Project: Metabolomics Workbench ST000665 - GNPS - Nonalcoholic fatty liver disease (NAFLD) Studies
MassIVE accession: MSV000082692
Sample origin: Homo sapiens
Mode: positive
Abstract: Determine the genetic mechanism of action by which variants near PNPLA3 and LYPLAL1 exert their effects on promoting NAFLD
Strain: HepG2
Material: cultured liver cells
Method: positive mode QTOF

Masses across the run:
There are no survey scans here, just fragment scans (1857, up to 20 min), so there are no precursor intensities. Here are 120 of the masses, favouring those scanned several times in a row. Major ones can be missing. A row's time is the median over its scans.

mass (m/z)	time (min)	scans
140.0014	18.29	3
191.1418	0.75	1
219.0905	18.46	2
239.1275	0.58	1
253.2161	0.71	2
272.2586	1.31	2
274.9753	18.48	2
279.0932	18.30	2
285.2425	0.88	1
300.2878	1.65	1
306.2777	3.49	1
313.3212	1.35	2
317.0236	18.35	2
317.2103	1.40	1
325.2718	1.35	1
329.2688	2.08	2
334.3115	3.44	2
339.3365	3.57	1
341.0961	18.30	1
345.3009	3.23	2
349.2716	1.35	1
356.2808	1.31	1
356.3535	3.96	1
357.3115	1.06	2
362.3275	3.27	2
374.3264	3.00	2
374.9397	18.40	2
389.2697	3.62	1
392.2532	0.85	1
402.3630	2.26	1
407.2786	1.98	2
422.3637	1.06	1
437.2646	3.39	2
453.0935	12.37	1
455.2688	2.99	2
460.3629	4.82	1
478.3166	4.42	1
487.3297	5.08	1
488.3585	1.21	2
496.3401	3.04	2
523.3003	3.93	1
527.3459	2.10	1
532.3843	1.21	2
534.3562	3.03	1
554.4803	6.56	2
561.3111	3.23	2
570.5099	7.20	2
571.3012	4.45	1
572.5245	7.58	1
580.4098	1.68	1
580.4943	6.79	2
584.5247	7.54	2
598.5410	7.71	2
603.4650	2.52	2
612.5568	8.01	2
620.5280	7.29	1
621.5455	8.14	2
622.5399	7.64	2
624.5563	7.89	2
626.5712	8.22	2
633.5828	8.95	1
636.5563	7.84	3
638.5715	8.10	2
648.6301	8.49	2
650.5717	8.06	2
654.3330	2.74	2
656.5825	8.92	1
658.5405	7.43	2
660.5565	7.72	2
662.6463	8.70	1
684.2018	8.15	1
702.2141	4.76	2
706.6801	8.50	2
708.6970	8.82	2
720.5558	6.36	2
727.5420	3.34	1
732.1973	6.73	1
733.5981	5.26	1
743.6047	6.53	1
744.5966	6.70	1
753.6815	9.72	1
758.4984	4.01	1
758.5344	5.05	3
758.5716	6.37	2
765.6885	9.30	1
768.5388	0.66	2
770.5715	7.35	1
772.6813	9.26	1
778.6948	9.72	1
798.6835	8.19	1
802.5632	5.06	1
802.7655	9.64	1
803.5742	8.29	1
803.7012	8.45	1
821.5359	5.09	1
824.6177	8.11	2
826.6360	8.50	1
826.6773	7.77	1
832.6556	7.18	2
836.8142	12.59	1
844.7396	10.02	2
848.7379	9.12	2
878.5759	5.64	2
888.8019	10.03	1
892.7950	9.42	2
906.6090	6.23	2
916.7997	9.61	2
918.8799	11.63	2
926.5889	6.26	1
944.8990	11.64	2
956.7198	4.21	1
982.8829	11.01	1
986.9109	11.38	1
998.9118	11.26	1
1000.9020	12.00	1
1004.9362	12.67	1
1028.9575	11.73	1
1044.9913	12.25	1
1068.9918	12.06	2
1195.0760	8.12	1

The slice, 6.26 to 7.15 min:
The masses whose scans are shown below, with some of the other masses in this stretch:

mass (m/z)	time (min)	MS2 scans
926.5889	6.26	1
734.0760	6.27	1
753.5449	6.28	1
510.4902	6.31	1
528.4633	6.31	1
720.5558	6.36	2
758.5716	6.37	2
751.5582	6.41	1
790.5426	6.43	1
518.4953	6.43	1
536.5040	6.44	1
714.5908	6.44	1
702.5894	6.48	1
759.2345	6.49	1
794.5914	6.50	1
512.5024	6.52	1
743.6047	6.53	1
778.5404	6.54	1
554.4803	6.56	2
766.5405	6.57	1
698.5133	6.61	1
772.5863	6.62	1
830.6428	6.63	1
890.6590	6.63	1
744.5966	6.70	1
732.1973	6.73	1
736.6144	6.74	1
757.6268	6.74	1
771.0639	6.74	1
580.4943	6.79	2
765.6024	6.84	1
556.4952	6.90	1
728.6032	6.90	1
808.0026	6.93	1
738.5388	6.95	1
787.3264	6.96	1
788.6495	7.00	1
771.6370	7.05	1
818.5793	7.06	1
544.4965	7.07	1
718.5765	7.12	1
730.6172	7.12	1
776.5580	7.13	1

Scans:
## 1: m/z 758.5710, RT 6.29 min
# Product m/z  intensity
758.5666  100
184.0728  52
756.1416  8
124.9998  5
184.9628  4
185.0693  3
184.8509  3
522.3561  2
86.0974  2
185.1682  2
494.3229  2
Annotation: Fragments are those of a phosphatidylcholine. Mass fits PC 34:2, C42H80NO8P, as [M+H]+.

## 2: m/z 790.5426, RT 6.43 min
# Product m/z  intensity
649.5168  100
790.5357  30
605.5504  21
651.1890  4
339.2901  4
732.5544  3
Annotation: Level 3: PE 40:7 | C45H76NO8P | [M+H]+.

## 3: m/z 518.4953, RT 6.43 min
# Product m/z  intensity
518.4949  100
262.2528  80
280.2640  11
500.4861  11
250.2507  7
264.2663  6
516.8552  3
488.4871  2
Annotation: Composition C34H64NO2+; not identified further.

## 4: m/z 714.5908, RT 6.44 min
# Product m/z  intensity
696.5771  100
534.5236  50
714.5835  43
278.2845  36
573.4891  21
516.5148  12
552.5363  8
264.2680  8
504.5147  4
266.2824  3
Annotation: Neutral losses: H2O to 696.5771. A weak lead: HexCer 35:1;O2, C41H79NO8, [M+H]+.

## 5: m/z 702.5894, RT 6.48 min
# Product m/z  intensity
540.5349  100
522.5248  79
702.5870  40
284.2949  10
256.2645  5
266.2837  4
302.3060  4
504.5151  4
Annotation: [M+H]+ of C40H79NO8. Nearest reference: HexCer 34:0;O2; the fit is partial. Belongs to hexosylceramide.

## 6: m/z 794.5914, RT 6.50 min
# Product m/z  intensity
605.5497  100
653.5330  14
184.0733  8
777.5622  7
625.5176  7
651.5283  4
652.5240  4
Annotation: Fragments are those of a phosphatidylglycerol (or its isomer BMP). Mass fits PG 36:1, C42H81O10P, as [M+NH4]+.

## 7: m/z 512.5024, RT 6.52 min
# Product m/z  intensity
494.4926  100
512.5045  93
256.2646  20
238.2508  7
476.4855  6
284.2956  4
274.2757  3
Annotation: [M+H]+ of Cer 32:0;O2, C32H65NO3.

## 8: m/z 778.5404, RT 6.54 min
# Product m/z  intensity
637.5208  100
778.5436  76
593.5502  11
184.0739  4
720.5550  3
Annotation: Composition C44H77NO8P+; not identified further. Likely class: Glycerophospholipids.

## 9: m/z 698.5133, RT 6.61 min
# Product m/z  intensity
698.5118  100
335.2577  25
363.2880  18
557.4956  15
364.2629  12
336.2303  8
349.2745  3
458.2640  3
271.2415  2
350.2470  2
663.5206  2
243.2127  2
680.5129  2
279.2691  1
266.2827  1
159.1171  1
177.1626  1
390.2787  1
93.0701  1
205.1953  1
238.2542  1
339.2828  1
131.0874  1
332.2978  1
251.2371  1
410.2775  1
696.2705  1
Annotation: Ion C39H73NO7P+, likely [M+H]+ of C39H72NO7P; structure open. Likely class: Glycerophospholipids.

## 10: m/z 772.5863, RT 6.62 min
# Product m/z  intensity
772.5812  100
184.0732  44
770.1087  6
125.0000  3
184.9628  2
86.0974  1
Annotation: Composition C43H83NO8P+; not identified further.

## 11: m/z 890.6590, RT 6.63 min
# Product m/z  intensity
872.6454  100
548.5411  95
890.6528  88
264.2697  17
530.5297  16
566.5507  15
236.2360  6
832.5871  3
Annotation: Ion C48H92NO13+, likely [M+H]+ of C48H91NO13; structure open. Likely class: Sphingolipids.

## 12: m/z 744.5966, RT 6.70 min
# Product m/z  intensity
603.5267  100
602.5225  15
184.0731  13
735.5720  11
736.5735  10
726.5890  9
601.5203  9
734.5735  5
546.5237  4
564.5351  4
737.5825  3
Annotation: Formula candidates: C41H83N3O6P+, score 0.16.

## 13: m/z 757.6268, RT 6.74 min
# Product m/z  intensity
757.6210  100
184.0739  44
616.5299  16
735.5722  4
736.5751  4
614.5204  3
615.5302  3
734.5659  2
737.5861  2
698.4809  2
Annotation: Lipid: SM 38:2;O2 (C43H85N2O6P, [M+H]+).

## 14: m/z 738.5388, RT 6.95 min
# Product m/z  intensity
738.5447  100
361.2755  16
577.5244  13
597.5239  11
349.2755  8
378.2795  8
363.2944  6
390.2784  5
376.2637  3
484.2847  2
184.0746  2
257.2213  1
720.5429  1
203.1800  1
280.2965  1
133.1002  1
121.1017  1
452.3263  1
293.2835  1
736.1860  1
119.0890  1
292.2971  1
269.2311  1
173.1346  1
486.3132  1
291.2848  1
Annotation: Neutral losses: C2H8NO4P to 597.5239. Fragments with one fitting formula: 121.1017 C9H13+. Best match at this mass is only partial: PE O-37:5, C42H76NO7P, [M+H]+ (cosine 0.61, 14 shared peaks).

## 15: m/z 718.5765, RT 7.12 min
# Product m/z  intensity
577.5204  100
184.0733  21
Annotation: Probably PC O-32:1, C40H80NO7P, as [M+H]+. A better scan would help confirm this.

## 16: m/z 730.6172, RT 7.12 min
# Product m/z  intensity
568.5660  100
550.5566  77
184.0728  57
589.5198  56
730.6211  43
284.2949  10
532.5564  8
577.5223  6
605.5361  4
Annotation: Neutral losses: C6H10O5 to 568.5660, C6H12O6 to 550.5566. Formula candidates: C42H85NO6P+, score 0.14.

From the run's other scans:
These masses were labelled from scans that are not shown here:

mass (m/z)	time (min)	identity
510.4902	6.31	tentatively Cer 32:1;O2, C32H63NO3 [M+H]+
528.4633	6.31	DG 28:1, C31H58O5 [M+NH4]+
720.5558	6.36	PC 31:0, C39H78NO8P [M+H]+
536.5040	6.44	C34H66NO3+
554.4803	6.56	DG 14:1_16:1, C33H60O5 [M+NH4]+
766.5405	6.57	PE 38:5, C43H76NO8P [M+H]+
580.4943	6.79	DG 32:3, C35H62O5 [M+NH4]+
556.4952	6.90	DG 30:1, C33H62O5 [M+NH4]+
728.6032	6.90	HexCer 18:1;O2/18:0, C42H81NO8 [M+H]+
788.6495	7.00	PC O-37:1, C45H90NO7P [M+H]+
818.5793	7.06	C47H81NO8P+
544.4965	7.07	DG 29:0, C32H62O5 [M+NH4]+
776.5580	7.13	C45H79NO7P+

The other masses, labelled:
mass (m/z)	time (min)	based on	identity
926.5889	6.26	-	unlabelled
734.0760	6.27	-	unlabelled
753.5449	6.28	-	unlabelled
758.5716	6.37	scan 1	PC 34:2, C42H80NO8P [M+H]+
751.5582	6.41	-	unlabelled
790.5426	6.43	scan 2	PE 40:7, C45H76NO8P [M+H]+
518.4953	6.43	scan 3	C34H64NO2+
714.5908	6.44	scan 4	tentatively HexCer 35:1;O2, C41H79NO8 [M+H]+
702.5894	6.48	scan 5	tentatively HexCer 34:0;O2 or an isomer, C40H79NO8 [M+H]+
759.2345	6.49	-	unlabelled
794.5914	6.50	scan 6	PG 36:1 or its isomer BMP, C42H81O10P [M+NH4]+
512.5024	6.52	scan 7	Cer 32:0;O2, C32H65NO3 [M+H]+
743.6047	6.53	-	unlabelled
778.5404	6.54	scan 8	C44H77NO8P+
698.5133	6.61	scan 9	probably C39H72NO7P [M+H]+
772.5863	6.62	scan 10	C43H83NO8P+
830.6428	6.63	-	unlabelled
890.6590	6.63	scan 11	probably C48H91NO13 [M+H]+
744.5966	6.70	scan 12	unlabelled
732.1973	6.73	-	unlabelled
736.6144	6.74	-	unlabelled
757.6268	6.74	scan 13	SM 38:2;O2, C43H85N2O6P [M+H]+
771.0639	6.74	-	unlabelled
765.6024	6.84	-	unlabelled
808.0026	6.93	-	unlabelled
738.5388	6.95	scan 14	unlabelled
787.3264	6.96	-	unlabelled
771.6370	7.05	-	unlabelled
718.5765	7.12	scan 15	likely PC O-32:1, C40H80NO7P [M+H]+
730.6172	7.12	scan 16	unlabelled